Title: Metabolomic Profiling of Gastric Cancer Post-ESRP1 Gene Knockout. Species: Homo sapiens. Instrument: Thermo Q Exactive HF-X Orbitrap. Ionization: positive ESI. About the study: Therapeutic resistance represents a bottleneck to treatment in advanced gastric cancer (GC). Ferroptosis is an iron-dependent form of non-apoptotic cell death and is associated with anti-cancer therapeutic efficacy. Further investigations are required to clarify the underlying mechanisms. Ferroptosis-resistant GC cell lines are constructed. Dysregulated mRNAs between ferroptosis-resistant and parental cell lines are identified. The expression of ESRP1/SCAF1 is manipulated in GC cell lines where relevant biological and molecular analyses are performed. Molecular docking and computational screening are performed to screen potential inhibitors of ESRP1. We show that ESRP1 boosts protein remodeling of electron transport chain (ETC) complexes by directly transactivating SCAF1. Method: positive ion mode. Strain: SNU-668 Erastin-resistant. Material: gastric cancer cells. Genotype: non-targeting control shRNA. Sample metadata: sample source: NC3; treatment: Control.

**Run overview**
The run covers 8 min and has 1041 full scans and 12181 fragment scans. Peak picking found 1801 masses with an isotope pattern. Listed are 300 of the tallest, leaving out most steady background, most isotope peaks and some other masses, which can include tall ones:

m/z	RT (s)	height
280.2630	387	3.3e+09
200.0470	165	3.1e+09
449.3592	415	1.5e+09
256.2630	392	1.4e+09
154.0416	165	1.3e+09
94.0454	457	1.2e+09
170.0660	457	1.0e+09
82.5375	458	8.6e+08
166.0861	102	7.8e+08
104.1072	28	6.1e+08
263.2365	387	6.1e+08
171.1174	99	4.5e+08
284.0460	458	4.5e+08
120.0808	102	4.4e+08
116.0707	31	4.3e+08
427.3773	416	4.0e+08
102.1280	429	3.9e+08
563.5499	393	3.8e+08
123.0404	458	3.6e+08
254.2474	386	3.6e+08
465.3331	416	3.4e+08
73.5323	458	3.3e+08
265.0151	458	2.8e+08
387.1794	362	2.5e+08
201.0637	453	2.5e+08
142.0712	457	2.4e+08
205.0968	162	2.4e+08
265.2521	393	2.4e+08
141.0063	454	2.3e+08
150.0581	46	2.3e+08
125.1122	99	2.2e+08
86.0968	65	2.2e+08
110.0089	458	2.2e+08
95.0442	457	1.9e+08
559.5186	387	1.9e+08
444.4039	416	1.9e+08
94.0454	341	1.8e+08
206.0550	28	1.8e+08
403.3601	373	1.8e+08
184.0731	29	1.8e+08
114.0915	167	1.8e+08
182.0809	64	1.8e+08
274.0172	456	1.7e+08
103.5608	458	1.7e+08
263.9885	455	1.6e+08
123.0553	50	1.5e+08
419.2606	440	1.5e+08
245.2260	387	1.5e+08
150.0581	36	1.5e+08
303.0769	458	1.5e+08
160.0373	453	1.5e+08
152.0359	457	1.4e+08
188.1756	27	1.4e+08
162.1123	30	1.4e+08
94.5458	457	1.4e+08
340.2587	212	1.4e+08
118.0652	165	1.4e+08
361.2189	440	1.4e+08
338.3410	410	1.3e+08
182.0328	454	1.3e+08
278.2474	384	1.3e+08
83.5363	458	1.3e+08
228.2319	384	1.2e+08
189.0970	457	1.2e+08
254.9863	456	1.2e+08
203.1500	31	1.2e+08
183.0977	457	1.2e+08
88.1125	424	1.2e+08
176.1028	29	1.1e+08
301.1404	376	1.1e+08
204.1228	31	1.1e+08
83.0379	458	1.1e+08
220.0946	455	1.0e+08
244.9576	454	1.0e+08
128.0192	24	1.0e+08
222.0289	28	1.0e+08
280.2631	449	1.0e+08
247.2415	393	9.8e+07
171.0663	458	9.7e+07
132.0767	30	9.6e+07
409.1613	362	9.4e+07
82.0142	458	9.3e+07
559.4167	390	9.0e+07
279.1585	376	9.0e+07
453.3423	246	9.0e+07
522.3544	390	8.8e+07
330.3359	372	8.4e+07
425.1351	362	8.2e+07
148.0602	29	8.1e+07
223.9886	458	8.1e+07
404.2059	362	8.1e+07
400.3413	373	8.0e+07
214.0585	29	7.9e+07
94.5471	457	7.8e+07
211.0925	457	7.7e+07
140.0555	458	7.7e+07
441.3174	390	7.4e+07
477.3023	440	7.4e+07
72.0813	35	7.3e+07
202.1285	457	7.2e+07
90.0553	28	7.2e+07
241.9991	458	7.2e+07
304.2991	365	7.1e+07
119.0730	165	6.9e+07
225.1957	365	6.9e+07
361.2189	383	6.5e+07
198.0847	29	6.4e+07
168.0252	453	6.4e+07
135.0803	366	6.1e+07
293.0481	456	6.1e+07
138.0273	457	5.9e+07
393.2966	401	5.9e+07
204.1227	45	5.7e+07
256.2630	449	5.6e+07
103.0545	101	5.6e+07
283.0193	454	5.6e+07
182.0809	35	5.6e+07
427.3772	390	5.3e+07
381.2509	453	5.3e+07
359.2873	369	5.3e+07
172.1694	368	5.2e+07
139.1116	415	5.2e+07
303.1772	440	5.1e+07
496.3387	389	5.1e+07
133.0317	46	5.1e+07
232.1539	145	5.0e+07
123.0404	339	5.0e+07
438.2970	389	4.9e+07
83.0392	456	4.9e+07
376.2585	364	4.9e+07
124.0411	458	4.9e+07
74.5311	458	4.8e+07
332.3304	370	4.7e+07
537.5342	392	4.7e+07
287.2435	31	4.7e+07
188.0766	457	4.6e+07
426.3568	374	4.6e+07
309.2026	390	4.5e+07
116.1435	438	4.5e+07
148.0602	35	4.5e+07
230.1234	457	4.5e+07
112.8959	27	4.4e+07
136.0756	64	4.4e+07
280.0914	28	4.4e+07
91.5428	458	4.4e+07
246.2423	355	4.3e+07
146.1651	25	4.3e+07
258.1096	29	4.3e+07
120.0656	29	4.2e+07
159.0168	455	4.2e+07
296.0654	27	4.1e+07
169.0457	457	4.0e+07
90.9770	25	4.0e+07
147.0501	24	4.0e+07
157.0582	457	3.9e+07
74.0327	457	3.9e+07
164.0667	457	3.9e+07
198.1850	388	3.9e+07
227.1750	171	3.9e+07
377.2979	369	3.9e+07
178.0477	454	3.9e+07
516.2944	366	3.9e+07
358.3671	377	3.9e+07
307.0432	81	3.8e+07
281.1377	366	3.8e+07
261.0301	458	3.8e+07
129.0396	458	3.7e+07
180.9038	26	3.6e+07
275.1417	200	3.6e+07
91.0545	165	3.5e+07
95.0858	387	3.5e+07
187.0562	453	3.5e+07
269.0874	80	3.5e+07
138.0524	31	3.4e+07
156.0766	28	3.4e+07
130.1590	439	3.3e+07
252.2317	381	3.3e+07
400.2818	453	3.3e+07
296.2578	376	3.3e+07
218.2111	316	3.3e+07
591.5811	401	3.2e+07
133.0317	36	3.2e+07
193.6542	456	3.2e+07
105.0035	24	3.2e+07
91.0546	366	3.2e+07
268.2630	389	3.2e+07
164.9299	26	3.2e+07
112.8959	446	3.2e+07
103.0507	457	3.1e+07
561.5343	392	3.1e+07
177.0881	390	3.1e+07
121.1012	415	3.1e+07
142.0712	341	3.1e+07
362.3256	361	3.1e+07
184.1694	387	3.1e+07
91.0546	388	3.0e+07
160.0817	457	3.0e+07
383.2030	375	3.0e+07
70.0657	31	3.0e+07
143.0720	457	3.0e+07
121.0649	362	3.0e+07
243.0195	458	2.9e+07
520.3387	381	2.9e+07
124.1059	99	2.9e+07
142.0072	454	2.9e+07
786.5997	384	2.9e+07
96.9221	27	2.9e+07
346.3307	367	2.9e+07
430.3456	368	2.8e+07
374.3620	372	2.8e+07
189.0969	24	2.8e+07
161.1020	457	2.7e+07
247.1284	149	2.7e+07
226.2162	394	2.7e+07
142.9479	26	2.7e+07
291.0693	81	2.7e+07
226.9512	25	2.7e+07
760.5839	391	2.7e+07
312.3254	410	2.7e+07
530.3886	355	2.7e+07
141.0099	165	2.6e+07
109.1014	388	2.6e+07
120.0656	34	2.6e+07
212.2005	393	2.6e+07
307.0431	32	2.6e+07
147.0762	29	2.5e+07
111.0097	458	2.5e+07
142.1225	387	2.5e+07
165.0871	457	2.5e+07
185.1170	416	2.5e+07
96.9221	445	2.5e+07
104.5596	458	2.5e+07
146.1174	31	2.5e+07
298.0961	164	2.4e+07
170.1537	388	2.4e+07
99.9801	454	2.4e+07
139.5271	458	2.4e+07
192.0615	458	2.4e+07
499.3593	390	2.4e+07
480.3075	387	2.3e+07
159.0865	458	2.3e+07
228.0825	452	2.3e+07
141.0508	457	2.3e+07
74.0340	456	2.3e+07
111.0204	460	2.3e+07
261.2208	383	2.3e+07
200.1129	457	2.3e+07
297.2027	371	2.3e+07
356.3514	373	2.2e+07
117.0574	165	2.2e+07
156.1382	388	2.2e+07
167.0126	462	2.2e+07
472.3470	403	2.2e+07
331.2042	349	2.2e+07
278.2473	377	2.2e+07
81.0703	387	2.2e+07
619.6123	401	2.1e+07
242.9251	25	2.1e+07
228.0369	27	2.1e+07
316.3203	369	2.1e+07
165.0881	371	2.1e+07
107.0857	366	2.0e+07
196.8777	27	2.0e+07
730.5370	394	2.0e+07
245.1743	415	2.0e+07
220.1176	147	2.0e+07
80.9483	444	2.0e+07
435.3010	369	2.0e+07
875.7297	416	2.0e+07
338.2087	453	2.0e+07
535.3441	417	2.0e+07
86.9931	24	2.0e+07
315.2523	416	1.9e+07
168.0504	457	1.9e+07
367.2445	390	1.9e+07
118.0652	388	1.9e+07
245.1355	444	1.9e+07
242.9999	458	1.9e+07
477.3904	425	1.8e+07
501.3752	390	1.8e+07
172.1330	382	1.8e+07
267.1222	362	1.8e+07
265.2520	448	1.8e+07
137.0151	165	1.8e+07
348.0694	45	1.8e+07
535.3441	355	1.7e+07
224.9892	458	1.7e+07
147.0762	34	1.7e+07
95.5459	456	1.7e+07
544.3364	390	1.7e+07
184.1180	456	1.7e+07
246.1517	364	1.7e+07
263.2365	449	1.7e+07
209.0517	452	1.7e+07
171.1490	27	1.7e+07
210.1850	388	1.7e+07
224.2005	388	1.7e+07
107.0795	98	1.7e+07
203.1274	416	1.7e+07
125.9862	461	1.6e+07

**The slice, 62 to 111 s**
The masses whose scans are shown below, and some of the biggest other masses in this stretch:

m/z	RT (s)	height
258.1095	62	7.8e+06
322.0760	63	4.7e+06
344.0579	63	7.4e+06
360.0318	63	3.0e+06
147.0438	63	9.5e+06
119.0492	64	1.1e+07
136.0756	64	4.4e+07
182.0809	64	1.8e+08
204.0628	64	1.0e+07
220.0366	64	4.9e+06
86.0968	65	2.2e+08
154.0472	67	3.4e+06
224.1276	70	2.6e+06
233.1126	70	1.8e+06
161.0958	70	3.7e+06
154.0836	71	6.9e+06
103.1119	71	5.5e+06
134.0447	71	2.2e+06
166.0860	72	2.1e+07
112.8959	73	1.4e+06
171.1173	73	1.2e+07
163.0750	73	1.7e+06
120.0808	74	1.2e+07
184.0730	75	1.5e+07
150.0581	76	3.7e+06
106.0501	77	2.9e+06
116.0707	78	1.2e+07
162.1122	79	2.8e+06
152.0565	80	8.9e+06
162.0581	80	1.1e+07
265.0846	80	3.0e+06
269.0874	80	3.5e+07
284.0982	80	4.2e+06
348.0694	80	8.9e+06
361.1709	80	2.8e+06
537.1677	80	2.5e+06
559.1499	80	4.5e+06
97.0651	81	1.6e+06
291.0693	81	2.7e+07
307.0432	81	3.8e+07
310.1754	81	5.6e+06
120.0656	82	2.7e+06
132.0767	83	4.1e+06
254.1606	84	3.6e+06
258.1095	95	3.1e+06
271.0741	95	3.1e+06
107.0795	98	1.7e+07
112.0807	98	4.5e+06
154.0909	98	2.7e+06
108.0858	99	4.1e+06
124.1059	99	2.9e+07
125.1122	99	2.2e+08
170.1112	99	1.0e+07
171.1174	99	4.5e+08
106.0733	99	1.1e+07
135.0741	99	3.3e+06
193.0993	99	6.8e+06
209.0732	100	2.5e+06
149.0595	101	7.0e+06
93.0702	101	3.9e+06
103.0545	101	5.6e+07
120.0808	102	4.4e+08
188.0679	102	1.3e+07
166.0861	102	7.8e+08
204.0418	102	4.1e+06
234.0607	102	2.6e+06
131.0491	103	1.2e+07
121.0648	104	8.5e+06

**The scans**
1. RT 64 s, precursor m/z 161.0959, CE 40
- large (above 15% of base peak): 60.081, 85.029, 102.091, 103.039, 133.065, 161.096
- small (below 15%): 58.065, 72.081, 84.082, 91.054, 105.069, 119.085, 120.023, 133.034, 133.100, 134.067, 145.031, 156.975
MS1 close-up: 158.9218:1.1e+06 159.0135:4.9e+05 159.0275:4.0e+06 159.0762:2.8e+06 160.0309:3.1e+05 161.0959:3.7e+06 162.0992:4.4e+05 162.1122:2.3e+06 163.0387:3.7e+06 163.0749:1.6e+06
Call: Neutral losses: C2H4 to 133.065. Tentative composition C11H13O+. Much of the strong signal is not assigned to this ion.

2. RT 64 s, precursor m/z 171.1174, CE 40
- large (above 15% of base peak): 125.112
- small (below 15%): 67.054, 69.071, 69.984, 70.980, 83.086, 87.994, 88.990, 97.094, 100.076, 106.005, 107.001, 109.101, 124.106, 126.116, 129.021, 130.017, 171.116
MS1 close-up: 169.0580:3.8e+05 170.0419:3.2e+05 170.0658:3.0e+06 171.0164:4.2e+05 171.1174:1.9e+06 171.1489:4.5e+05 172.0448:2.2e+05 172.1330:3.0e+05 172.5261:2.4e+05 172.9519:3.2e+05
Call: Neutral losses: CH2O2 to 125.112.

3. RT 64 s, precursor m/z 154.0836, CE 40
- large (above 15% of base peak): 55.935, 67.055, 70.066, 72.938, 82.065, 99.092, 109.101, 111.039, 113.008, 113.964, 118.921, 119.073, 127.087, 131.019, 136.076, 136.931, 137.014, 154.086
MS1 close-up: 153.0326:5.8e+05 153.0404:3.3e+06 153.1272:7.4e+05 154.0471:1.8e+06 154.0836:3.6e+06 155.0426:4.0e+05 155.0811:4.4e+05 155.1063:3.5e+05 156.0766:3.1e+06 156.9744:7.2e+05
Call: Ion formula C6H13NNaO2+; adduct and structure open. Another ion of the same compound would help confirm this. Much of the strong signal is not assigned to this ion.

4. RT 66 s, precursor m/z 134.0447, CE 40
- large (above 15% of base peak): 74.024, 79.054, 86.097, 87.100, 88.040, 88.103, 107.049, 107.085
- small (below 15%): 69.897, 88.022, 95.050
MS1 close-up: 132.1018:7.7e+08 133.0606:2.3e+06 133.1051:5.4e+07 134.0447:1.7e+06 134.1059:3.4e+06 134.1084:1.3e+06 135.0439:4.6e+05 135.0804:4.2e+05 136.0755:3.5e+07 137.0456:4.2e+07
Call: Neutral losses: C2H4O2 to 74.024. Ion formula C4H8NO4+; adduct and structure open. Much of the strong signal is not assigned to this ion. The spectrum may be mixed.

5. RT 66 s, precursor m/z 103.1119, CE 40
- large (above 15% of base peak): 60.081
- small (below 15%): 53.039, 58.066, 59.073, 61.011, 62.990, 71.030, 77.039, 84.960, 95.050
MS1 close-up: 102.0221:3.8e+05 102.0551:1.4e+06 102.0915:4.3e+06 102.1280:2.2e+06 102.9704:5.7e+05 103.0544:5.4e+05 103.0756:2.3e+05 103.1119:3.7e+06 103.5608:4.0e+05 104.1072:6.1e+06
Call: Small ions: 60.081 C3H10N+, 58.066 C3H8N+.

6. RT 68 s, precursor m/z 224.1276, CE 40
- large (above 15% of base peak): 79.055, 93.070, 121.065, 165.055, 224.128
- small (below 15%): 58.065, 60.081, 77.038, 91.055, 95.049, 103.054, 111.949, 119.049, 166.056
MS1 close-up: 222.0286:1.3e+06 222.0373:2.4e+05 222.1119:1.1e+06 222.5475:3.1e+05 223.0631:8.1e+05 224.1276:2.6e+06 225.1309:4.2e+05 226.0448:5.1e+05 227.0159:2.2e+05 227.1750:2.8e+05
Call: Ion formula C12H18NO3+; adduct and structure open. Confidence 1.00.
Structure candidates for C12H18NO3 [M]+, most likely first: tyrosine betaine, C[N+](C)(C)C(Cc1ccc(O)cc1)C(=O)O: 0.10; C[N+](C)(C)CC(OC(=O)O)c1ccccc1 (in silico): 0.05; other: 0.85

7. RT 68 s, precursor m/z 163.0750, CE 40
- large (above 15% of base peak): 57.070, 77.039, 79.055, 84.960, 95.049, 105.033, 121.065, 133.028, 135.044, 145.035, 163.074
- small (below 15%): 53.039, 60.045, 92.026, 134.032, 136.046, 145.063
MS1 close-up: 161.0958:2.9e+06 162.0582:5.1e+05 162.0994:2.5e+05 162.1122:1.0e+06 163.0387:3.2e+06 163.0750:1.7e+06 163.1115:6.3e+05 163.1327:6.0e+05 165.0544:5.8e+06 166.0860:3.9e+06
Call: Ion formula C10H11O2+; adduct and structure open. Confidence 0.99.
Structure candidates for C10H12O3 [M+H-H2O]+, most likely first: Ethyl 4-methoxybenzoate, CCOC(=O)c1ccc(OC)cc1: 0.36; other: 0.64

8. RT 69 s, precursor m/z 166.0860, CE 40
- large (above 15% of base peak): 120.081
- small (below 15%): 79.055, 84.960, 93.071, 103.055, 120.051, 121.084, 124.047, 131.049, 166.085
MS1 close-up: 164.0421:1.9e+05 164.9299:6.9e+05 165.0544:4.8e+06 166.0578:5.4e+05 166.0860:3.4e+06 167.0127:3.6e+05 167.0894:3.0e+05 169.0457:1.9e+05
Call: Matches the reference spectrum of Phenylalanine. Formula C9H11NO2, ion [M+H]+, structure NC(Cc1ccccc1)C(=O)O. Regioisomers cannot be ruled out by MS2.

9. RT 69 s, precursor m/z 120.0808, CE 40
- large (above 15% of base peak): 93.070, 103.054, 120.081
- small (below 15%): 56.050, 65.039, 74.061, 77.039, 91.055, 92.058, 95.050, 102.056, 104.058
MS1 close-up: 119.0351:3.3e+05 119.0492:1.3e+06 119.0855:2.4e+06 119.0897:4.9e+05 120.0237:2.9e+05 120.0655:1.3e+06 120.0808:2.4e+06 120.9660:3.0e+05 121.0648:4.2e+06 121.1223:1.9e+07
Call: Ion formula C8H10N+; adduct and structure open. Possibly formed in the source. Confidence 1.00.

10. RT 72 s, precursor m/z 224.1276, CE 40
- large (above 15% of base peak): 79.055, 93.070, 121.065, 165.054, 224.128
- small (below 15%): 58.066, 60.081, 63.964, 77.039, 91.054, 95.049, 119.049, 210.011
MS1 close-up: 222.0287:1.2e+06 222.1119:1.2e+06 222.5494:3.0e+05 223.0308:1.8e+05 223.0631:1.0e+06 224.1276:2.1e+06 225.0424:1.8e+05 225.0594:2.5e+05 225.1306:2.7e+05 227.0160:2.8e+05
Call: Ion formula C12H18NO3+; adduct and structure open. Confidence 1.00.
Structure candidates for C12H18NO3 [M]+, most likely first: tyrosine betaine, C[N+](C)(C)C(Cc1ccc(O)cc1)C(=O)O: 0.10; C[N+](C)(C)CC(OC(=O)O)c1ccccc1 (in silico): 0.05; other: 0.85

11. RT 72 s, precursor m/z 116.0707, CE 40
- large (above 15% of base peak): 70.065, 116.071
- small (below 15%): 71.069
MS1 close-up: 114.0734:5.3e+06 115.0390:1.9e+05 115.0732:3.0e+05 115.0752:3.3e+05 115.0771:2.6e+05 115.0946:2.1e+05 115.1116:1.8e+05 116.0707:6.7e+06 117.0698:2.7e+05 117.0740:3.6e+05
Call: Ion formula C5H10NO2+; adduct and structure open. Confidence 1.00.
Structure candidates for C5H9NO2 [M+H]+, most likely first: Proline, O=C(O)C1CCCN1: 0.34; 2-amino-3-methylbut-3-enoic acid, C=C(C)C(N)C(=O)O: 0.04; Allylglycine, C=CCC(N)C(=O)O: 0.03; other: 0.59

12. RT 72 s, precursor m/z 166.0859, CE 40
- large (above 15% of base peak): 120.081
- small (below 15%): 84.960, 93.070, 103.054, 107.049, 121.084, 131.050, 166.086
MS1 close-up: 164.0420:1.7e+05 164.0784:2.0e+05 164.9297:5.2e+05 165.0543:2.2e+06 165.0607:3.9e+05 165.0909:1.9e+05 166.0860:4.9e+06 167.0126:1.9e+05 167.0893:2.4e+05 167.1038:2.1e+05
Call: Neutral formula C9H11NO2 ([M+H]+); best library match Phenylalanine, SMILES NC(Cc1ccccc1)C(=O)O. Isomers are not excluded.

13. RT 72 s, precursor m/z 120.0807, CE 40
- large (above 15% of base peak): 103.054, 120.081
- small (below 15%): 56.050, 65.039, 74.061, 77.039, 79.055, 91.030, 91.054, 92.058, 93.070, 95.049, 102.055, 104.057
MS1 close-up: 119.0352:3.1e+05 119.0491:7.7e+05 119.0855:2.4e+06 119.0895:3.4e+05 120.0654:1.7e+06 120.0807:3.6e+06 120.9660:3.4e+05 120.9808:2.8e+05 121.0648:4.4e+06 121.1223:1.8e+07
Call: Ion formula C8H10N+; adduct and structure open. Possibly formed in the source. Confidence 1.00.

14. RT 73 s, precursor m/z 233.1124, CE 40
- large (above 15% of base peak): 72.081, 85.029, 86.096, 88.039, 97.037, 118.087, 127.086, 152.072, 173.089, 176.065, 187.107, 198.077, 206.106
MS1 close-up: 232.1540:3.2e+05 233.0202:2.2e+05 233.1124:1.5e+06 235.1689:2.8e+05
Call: C9H17N2O5+; most likely C9H16N2O5 as [M+H]+. No structure assigned. Confidence 0.96.
Structure candidates for C9H16N2O5 [M+H]+, most likely first: Aspartyl-Valine, CC(C)C(NC(=O)C(N)CC(=O)O)C(=O)O: 0.18; other: 0.82

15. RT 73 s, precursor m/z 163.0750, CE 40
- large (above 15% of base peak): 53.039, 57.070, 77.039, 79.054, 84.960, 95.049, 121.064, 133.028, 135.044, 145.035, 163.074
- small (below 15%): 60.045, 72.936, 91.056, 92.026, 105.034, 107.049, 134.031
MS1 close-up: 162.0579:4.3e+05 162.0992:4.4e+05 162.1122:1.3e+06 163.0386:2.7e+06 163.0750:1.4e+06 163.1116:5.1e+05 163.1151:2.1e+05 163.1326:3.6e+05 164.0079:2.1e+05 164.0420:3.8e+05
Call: Ion formula C10H11O2+; adduct and structure open. Possibly formed in the source. Confidence 0.99.

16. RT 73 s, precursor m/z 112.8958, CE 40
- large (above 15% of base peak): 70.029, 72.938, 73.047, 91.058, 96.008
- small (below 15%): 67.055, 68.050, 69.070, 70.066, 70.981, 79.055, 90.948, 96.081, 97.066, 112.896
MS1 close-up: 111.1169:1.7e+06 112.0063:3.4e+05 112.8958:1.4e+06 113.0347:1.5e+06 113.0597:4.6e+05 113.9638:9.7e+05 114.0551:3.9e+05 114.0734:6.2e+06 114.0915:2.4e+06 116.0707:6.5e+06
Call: Not annotated. The spectrum may be mixed.

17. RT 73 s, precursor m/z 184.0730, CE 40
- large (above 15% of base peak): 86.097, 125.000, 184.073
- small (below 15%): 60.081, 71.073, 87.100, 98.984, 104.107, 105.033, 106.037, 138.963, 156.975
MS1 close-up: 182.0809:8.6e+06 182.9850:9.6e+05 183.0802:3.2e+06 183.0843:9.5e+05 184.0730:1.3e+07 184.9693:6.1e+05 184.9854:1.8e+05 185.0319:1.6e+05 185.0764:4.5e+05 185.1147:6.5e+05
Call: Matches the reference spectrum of Phosphocholine. Formula C5H15NO4P, ion [M]+, structure C[N+](C)(C)CCOP(=O)(O)O. Isomers are not excluded.

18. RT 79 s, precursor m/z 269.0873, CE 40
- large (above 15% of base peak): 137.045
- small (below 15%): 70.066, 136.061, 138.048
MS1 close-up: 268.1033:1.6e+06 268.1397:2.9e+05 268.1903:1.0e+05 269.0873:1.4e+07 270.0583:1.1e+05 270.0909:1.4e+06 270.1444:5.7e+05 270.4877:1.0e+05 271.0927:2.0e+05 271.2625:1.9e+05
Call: Best structure, with high confidence: Inosine, O=c1nc[nH]c2c1ncn2C1OC(CO)C(O)C1O (C10H12N4O5, [M+H]+). Confidence 0.91.
Structure candidates for C10H12N4O5 [M+H]+, most likely first: Inosine, O=c1nc[nH]c2c1ncn2C1OC(CO)C(O)C1O: 0.91; other: 0.09

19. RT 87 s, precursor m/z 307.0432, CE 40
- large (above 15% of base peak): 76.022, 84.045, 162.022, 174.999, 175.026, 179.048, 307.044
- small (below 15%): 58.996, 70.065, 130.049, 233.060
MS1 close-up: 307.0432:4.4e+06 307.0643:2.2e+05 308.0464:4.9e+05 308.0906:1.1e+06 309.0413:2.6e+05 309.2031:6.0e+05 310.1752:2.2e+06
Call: Comes out with scan 18, and together they fit one molecule, C10H12N4O5, as [M+H]+ there and [M+K]+ here. The ion is then C10H12KN4O5+.

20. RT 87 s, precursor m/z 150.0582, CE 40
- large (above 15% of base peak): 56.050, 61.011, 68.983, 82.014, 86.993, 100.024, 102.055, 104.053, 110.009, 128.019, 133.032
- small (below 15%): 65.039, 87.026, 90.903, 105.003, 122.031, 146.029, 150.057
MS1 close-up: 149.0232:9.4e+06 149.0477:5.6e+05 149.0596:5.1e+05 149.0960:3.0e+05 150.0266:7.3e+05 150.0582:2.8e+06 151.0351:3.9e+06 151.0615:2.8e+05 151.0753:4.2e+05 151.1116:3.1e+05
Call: Neutral losses: NH3 to 133.032, CH2O2 to 104.053, CH4S to 102.055. Ion formula C5H12NO2S+; adduct and structure open.

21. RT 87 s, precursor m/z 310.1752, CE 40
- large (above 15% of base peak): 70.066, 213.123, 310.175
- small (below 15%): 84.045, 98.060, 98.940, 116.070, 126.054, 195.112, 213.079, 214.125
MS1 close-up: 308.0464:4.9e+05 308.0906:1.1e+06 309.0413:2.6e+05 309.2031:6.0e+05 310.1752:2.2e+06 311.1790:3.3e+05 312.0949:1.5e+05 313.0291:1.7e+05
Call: [M+H]+ of C15H23N3O4; probably Pro-Pro-Pro, O=C(O)C1CCCN1C(=O)C1CCCN1C(=O)C1CCCN1 or a near isomer. Confidence 0.79. Likely class: Polypeptides.

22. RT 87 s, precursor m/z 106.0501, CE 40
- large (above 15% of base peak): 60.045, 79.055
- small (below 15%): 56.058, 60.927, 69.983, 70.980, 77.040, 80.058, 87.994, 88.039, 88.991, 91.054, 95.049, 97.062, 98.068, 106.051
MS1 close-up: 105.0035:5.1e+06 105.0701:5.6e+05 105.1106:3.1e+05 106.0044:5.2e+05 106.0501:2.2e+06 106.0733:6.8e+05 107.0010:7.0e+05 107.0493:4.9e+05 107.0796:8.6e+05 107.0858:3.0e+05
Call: Neutral losses: H2O to 88.039, CH2O2 to 60.045. [M+H]+ of C3H7NO3, probably SERINE, NC(CO)C(=O)O. A better scan would help confirm this. Confidence 0.78.
Structure candidates for C3H7NO3 [M+H]+, most likely first: SERINE, NC(CO)C(=O)O: 0.78; other: 0.22

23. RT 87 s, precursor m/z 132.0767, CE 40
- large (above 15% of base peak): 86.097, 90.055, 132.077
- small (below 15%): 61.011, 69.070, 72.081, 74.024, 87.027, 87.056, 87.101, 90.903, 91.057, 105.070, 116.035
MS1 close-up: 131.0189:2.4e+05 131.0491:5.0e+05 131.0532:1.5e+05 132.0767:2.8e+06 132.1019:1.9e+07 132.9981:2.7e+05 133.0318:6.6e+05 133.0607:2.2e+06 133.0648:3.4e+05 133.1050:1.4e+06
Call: Ion formula C4H10N3O2+; adduct and structure open. Much of the strong signal is not assigned to this ion. The spectrum may be mixed.

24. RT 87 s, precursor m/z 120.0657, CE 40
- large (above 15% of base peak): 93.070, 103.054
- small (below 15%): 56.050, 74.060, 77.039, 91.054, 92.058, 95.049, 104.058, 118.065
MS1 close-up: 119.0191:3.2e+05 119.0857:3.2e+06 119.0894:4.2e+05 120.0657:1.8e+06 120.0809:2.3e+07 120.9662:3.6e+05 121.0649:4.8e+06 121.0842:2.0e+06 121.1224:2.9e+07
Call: Ion formula C4H10NO3+; adduct and structure open. The spectrum may be mixed.

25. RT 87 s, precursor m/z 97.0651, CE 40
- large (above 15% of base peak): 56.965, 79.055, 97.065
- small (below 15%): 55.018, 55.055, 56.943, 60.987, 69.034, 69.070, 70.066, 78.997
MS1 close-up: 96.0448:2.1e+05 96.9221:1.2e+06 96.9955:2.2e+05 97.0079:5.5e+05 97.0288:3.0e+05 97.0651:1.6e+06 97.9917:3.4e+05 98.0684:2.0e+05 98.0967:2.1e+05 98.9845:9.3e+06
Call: Neutral losses: H2O to 79.055, CO to 69.070, C2H4 to 69.034, C2H2O to 55.055. Small ions: 69.070 C5H9+, 69.034 C4H5O+, 55.055 C4H7+. The spectrum may be mixed.

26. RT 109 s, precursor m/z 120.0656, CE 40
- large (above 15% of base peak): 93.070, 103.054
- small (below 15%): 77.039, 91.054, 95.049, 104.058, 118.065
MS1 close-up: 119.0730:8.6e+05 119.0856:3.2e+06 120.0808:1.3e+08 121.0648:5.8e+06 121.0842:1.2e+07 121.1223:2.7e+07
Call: Tentative composition C4H10NO3+. This spectrum alone may not be enough to confirm it. The spectrum may be mixed.

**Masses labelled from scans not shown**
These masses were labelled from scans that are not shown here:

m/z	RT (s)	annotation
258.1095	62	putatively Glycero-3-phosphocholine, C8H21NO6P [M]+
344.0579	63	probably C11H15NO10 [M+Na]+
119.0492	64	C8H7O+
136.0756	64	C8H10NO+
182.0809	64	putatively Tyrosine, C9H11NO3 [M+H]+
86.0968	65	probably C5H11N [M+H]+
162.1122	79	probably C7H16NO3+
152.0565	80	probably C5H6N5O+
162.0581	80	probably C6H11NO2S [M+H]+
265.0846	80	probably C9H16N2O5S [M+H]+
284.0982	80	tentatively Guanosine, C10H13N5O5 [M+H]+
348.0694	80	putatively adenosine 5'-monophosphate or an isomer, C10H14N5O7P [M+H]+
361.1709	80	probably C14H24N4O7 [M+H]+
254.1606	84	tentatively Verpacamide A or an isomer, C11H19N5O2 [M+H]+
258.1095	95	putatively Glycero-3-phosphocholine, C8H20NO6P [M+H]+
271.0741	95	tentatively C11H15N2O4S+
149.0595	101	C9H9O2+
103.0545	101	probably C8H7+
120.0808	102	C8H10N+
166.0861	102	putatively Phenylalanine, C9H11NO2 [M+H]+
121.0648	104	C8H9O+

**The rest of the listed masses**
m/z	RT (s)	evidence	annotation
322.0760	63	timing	probably [M+H]+ of the molecule that gives 344.0579 (C11H15NO10)
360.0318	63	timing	probably [M+K]+ of the molecule that gives 344.0579 (C11H15NO10)
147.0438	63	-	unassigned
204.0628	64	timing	probably [M+Na]+ of the molecule that gives 182.0809 (putatively Tyrosine)
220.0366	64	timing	probably [M+K]+ of the molecule that gives 182.0809 (putatively Tyrosine)
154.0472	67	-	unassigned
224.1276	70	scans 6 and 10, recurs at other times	C12H18NO3+ (perhaps background, or a peak's tail)
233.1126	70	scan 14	probably C9H16N2O5 [M+H]+
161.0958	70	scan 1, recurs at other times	tentatively C11H13O+ (the spectrum may be mixed) (perhaps background, or a peak's tail)
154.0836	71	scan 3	probably C6H13NNaO2+ (the spectrum may be mixed)
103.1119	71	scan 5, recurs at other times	unassigned (perhaps background, or a peak's tail)
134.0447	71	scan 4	probably C4H8NO4+ (the spectrum may be mixed)
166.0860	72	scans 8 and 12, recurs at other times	putatively Phenylalanine, C9H11NO2 [M+H]+ (perhaps background, or a peak's tail)
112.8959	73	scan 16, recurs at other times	unassigned (perhaps background, or a peak's tail)
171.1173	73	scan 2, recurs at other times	unassigned (perhaps background, or a peak's tail)
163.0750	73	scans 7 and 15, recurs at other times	C10H11O2+ (perhaps background, or a peak's tail)
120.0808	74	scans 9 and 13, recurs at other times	C8H10N+ (perhaps background, or a peak's tail)
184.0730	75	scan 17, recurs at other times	putatively Phosphocholine, C5H15NO4P [M]+ (perhaps background, or a peak's tail)
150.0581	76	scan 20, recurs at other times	probably C5H12NO2S+ (perhaps background, or a peak's tail)
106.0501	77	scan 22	likely SERINE, C3H7NO3 [M+H]+
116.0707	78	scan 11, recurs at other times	C5H10NO2+ (perhaps background, or a peak's tail)
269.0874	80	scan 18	Inosine, C10H12N4O5 [M+H]+
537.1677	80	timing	probably [2M+H]+ of the molecule that gives 269.0874 (Inosine)
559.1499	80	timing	probably [2M+Na]+ of the molecule that gives 269.0874 (Inosine)
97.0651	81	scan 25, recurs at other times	unassigned (perhaps background, or a peak's tail)
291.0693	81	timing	probably [M+Na]+ of the molecule that gives 269.0874 (Inosine)
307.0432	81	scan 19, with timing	probably [M+K]+ of the molecule that gives 269.0874 (Inosine)
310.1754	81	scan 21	likely Pro-Pro-Pro or an isomer, C15H23N3O4 [M+H]+
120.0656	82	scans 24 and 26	probably C4H10NO3+ (the spectrum may be mixed)
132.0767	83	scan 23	probably C4H10N3O2+ (the spectrum may be mixed)
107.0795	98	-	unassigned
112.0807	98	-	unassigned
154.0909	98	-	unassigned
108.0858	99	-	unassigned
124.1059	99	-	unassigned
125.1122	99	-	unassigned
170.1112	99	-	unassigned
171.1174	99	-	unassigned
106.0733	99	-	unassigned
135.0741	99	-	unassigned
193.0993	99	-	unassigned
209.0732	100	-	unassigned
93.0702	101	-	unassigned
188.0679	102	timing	probably [M+Na]+ of the molecule that gives 166.0861 (putatively Phenylalanine)
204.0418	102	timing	probably [M+K]+ of the molecule that gives 166.0861 (putatively Phenylalanine)
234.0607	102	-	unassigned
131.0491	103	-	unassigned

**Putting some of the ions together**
- At 63 s, 3 masses probably come from one molecule, C11H15NO10: 344.0579 [M+Na]+, 322.0760 [M+H]+ and 360.0318 [M+K]+.
- At 64 s, 3 masses probably come from one molecule, putatively Tyrosine (C9H11NO3): 182.0809 [M+H]+, 204.0628 [M+Na]+ and 220.0366 [M+K]+.
- At 80 s, 5 masses probably come from one molecule, Inosine (C10H12N4O5): 269.0874 [M+H]+, 291.0693 [M+Na]+, 307.0432 [M+K]+, 537.1677 [2M+H]+ and 559.1499 [2M+Na]+.
- At 102 s, 3 masses probably come from one molecule, putatively Phenylalanine (C9H11NO2): 166.0861 [M+H]+, 188.0679 [M+Na]+ and 204.0418 [M+K]+.